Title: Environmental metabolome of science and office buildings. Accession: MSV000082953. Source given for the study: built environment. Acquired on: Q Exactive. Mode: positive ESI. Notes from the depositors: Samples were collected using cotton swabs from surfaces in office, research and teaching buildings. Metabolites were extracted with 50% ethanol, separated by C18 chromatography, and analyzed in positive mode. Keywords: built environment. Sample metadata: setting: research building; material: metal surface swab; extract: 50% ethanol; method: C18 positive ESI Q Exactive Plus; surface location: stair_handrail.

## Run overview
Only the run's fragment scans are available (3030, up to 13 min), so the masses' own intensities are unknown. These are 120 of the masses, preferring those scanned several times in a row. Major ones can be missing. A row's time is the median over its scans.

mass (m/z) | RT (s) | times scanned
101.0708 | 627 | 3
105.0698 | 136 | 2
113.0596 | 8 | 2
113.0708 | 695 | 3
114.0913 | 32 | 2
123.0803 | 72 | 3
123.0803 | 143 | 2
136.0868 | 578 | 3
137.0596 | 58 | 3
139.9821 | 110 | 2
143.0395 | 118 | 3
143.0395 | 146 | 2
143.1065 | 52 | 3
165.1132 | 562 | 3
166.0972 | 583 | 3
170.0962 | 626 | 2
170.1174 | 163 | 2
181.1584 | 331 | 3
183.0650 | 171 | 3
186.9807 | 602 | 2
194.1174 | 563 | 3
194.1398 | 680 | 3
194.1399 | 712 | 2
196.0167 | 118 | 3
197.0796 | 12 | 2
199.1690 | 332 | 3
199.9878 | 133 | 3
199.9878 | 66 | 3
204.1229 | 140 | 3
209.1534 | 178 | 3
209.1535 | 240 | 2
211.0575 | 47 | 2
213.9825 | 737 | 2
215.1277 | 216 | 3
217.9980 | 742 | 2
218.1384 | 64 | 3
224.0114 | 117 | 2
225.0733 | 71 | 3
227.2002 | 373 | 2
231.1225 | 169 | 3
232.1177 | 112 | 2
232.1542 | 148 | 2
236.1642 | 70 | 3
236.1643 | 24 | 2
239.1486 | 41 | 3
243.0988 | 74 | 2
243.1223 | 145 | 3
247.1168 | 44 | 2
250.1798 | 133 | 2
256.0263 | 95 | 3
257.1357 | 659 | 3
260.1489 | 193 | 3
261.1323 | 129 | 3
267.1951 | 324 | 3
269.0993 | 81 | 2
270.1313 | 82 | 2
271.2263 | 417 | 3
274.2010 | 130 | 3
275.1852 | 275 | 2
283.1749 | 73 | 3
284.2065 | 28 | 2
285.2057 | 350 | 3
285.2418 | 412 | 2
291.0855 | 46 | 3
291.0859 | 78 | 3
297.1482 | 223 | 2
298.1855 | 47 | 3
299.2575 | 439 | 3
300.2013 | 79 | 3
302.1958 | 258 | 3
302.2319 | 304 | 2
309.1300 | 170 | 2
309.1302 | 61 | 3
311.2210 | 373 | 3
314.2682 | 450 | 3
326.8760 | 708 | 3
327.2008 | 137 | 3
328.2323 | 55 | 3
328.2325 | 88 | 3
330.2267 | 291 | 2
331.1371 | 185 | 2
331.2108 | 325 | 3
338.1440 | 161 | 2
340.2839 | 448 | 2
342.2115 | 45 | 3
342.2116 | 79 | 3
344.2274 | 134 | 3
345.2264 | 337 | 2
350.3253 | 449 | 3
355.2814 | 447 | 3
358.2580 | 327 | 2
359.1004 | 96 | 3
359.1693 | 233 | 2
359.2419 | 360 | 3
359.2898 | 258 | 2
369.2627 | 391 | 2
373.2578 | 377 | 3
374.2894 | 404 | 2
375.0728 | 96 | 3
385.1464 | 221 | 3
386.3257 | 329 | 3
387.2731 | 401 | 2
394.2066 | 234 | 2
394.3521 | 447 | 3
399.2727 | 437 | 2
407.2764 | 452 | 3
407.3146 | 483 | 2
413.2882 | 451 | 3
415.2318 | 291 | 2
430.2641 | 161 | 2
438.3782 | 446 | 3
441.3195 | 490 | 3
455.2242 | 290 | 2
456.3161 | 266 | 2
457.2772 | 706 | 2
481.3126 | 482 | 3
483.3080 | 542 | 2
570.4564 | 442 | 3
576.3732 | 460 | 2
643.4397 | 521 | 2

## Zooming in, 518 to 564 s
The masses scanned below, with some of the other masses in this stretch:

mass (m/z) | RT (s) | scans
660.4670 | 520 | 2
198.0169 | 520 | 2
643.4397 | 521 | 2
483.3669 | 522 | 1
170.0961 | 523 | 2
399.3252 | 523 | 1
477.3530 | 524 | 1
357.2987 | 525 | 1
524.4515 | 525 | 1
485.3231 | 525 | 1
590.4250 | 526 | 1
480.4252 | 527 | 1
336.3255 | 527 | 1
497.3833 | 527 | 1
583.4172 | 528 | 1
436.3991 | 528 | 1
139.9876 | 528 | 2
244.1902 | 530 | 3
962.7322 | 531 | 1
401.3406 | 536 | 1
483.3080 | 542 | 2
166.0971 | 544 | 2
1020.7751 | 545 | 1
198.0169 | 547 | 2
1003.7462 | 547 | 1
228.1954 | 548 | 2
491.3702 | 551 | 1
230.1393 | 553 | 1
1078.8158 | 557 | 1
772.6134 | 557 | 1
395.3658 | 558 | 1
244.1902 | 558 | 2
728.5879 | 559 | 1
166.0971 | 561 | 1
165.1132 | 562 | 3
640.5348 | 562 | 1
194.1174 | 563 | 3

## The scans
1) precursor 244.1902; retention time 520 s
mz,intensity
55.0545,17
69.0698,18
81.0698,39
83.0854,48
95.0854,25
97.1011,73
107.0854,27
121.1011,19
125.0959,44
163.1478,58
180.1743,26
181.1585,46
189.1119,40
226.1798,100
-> Ion formula C13H26NO3+; adduct and structure open. Estimated probability 0.99.
Assigned peaks:
55.0545 C4H7+
69.0698 C5H9+
81.0698 C6H9+
83.0854 C6H11+
95.0854 C7H11+
97.1011 C7H13+
107.0854 C8H11+
121.1011 C9H13+
125.0959 C8H13O+
163.1478 C12H19+
180.1743 C12H22N+ (loss of CH2O2 + H2O)
181.1585 C12H21O+ (loss of CH5NO2)
226.1798 C13H24NO2+ (loss of H2O)

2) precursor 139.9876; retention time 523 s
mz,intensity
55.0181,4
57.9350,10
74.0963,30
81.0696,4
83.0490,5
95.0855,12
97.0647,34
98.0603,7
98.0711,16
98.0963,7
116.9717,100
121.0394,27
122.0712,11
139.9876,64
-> Likely inorganic or metal-containing ion. This scan alone may not settle the call. Estimated probability 0.78.

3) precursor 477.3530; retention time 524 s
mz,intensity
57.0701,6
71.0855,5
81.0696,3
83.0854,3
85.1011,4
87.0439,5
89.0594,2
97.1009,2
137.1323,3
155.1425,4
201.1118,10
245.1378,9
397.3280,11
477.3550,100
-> Fragments with one fitting formula: 155.1425 C10H19O+, 137.1323 C10H17+, 97.1009 C7H13+, 89.0594 C4H9O2+, 87.0439 C4H7O2+, 85.1011 C6H13+, 83.0854 C6H11+, 81.0696 C6H9+, 71.0855 C5H11+, 57.0701 C4H9+. Possible markers: 89.0594 (polyethylene glycol unit).

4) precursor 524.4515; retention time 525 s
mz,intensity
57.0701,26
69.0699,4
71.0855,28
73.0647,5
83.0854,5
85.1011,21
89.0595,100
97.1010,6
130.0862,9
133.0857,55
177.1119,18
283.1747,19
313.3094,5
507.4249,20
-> Tentatively CCCCCCCCCCCCCCCCOCCOCCOCCOCCOCCOCCO or a related isomer (C28H58O7, [M+NH4]+). Estimated probability 0.55. Likely class: Organooxygen compounds.
Assigned peaks:
57.0701 C4H9+
69.0699 C5H9+
71.0855 C5H11+
73.0647 C4H9O+
83.0854 C6H11+
85.1011 C6H13+
97.1010 C7H13+
283.1747 C12H27O7+
507.4249 C28H59O7+ (loss of NH3)

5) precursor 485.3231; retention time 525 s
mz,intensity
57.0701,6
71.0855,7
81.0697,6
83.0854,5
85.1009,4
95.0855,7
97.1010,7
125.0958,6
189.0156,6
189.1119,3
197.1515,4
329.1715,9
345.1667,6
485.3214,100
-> Fragments with one fitting formula: 125.0958 C8H13O+, 97.1010 C7H13+, 95.0855 C7H11+, 85.1009 C6H13+, 83.0854 C6H11+, 81.0697 C6H9+, 71.0855 C5H11+, 57.0701 C4H9+.

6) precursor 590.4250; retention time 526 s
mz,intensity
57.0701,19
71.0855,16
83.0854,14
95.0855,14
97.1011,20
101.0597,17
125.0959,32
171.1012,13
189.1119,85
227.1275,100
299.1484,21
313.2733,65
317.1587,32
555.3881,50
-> Tentative composition C31H60NO9+. Another ion of the same compound would help confirm this. Estimated probability 0.61.
Assigned peaks:
57.0701 C4H9+
71.0855 C5H11+
83.0854 C6H11+
95.0855 C7H11+
97.1011 C7H13+
101.0597 C5H9O2+
125.0959 C8H13O+
171.1012 C9H15O3+
189.1119 C9H17O4+
227.1275 C12H19O4+
299.1484 C15H23O6+
313.2733 C19H37O3+
317.1587 C15H25O7+
555.3881 C31H55O8+ (loss of H2O + NH3)

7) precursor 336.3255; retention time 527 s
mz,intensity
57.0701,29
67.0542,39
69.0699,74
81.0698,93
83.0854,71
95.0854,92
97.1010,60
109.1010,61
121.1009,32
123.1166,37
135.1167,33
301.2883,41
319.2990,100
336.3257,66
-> Tentatively the lipid FA 22:2 amide (C22H41NO, [M+H]+). Estimated probability 0.92.
Assigned peaks:
57.0701 C4H9+
67.0542 C5H7+
69.0699 C5H9+
81.0698 C6H9+
83.0854 C6H11+
95.0854 C7H11+
97.1010 C7H13+
109.1010 C8H13+
121.1009 C9H13+
123.1166 C9H15+
135.1167 C10H15+
301.2883 C22H37+ (loss of H2O + NH3)
319.2990 C22H39O+ (loss of NH3)
336.3257 C22H42NO+ precursor

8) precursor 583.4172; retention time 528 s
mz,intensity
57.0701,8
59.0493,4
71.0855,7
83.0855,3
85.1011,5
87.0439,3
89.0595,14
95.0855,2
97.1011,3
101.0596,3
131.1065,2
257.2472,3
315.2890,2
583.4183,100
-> Tentative composition C33H59O8+. Another ion of the same compound would help confirm this. Estimated probability 0.59.
Assigned peaks:
57.0701 C4H9+
59.0493 C3H7O+
71.0855 C5H11+
83.0855 C6H11+
85.1011 C6H13+
87.0439 C4H7O2+
95.0855 C7H11+
97.1011 C7H13+
101.0596 C5H9O2+
131.1065 C7H15O2+
257.2472 C16H33O2+
315.2890 C19H39O3+
583.4183 C33H59O8+ precursor

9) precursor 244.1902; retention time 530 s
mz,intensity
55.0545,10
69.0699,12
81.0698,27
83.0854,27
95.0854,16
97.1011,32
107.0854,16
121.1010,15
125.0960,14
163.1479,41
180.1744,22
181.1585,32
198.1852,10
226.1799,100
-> Likely formula C13H25NO3 ([M+H]+, ion C13H26NO3+). Estimated probability 0.92.
Possible structures for C13H25NO3 [M+H]+ (probability):
12-formamidododecanoic acid, O=CNCCCCCCCCCCCC(=O)O (0.15)
N-Undecanoylglycine, CCCCCCCCCCC(=O)NCC(=O)O (0.09)
13-amino-13-oxotridecanoic acid, NC(=O)CCCCCCCCCCCC(=O)O (in silico) (0.03)
other (0.73)
Assigned peaks:
55.0545 C4H7+
69.0699 C5H9+
81.0698 C6H9+
83.0854 C6H11+
95.0854 C7H11+
97.1011 C7H13+
107.0854 C8H11+
121.1010 C9H13+
125.0960 C8H13O+
163.1479 C12H19+
180.1744 C12H22N+ (loss of CH2O2 + H2O)
181.1585 C12H21O+ (loss of CH5NO2)
198.1852 C12H24NO+ (loss of CH2O2)
226.1799 C13H24NO2+ (loss of H2O)

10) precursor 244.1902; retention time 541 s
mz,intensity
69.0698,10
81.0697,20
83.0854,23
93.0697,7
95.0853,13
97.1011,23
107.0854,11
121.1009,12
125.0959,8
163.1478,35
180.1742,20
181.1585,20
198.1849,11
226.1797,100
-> Likely formula C13H25NO3 ([M+H]+, ion C13H26NO3+). Estimated probability 0.96. Likely class: Fatty Acyls.
Possible structures for C13H25NO3 [M+H]+ (probability):
13-amino-13-oxotridecanoic acid, NC(=O)CCCCCCCCCCCC(=O)O (in silico) (0.21)
other (0.79)
Assigned peaks:
69.0698 C5H9+
81.0697 C6H9+
83.0854 C6H11+
93.0697 C7H9+
95.0853 C7H11+
97.1011 C7H13+
107.0854 C8H11+
121.1009 C9H13+
125.0959 C8H13O+
163.1478 C12H19+
180.1742 C12H22N+ (loss of CH2O2 + H2O)
181.1585 C12H21O+ (loss of CH5NO2)
198.1849 C12H24NO+ (loss of CH2O2)
226.1797 C13H24NO2+ (loss of H2O)

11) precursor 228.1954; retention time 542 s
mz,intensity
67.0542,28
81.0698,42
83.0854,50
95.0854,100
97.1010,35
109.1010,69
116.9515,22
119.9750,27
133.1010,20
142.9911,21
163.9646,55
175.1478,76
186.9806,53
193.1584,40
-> Ion formula C13H26NO2+; adduct and structure open. Estimated probability 0.99.
Assigned peaks:
67.0542 C5H7+
81.0698 C6H9+
83.0854 C6H11+
95.0854 C7H11+
97.1010 C7H13+
109.1010 C8H13+
133.1010 C10H13+
175.1478 C13H19+ (loss of 2 H2O + NH3)
193.1584 C13H21O+ (loss of H2O + NH3)

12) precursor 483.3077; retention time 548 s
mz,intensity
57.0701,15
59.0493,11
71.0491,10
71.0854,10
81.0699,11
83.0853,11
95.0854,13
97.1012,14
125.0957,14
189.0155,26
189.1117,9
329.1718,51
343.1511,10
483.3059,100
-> Ranked ion formulas (unconfirmed): C23H48O8P+, score 0.64. If right, neutral C23H47O8P, [M+H]+. If C23H48O8P+: fragment formulas: 343.1511 C13H28O8P+, 329.1718 C13H30O7P+, 189.1117 C9H17O4+, 189.0155 C3H10O7P+, 125.0957 C8H13O+, 97.1012 C7H13+, 95.0854 C7H11+, 83.0853 C6H11+, 81.0699 C6H9+, 71.0854 C5H11+, 71.0491 C4H7O+, 59.0493 C3H7O+, 57.0701 C4H9+.

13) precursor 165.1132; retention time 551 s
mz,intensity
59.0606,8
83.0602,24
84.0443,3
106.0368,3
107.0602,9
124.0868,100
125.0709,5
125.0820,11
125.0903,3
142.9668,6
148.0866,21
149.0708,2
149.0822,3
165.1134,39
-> Ion formula C8H13N4+; adduct and structure open. Estimated probability 1.00.
Assigned peaks:
59.0606 C2H7N2+
83.0602 C4H7N2+ (loss of C4H6N2)
107.0602 C6H7N2+ (loss of C2H6N2)
124.0868 C6H10N3+ (loss of C2H3N)
125.0820 C5H9N4+ (loss of C3H4)
148.0866 C8H10N3+ (loss of NH3)
165.1134 C8H13N4+ precursor

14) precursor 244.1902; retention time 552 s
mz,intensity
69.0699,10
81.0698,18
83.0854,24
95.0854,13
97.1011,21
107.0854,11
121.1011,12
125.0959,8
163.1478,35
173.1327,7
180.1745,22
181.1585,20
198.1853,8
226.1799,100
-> Likely formula C13H25NO3 ([M+H]+, ion C13H26NO3+). Estimated probability 0.96. Likely class: Fatty Acyls.
Possible structures for C13H25NO3 [M+H]+ (probability):
13-amino-13-oxotridecanoic acid, NC(=O)CCCCCCCCCCCC(=O)O (in silico) (0.21)
other (0.79)
Assigned peaks:
69.0699 C5H9+
81.0698 C6H9+
83.0854 C6H11+
95.0854 C7H11+
97.1011 C7H13+
107.0854 C8H11+
121.1011 C9H13+
125.0959 C8H13O+
163.1478 C12H19+
173.1327 C13H17+
180.1745 C12H22N+ (loss of CH2O2 + H2O)
181.1585 C12H21O+ (loss of CH5NO2)
198.1853 C12H24NO+ (loss of CH2O2)
226.1799 C13H24NO2+ (loss of H2O)

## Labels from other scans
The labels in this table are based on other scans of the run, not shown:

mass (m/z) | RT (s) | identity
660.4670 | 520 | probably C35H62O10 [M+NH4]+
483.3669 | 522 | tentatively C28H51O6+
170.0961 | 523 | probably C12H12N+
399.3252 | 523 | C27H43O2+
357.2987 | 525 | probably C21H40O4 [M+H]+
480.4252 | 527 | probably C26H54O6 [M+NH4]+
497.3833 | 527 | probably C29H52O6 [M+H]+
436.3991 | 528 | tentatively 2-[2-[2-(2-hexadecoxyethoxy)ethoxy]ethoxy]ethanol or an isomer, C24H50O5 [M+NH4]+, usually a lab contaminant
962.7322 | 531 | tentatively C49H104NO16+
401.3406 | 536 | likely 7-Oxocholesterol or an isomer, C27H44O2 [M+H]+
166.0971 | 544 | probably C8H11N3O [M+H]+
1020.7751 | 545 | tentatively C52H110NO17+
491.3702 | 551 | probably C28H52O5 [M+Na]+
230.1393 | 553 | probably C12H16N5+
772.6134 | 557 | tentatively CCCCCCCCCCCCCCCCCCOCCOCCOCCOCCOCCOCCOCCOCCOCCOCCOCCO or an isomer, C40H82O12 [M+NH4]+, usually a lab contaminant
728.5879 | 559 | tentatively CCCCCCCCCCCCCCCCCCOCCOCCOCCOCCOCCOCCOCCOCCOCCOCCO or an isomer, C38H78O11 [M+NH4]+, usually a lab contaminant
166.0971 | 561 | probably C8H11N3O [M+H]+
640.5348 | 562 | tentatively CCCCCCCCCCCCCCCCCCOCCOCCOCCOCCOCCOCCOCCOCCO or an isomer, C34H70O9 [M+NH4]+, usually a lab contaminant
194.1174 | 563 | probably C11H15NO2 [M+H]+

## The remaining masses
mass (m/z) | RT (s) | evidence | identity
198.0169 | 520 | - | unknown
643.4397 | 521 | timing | probably [M+H]+ of the molecule that gives 660.4670 (C35H62O10)
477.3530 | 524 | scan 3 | unknown
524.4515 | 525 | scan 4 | tentatively CCCCCCCCCCCCCCCCOCCOCCOCCOCCOCCOCCO or an isomer, C28H58O7 [M+NH4]+, usually a lab contaminant
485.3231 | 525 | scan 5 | unknown
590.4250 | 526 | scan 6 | tentatively C31H60NO9+
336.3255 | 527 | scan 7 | tentatively FA 22:2 amide, C22H41NO [M+H]+, usually a lab contaminant
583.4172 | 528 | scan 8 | tentatively C33H59O8+
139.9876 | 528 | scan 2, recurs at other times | probably an inorganic or metal-containing ion (perhaps background, or a peak's tail)
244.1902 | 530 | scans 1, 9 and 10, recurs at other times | probably C13H25NO3 [M+H]+ (perhaps background, or a peak's tail)
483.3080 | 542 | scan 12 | unknown
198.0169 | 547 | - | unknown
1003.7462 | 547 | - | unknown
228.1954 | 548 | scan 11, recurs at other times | C13H26NO2+ (perhaps background, or a peak's tail)
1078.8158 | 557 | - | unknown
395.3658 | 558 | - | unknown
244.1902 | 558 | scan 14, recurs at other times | probably C13H25NO3 [M+H]+ (perhaps background, or a peak's tail)
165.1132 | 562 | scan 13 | C8H13N4+

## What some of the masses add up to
- At 520 s, 2 masses probably come from one molecule, C35H62O10: 660.4670 [M+NH4]+ and 643.4397 [M+H]+.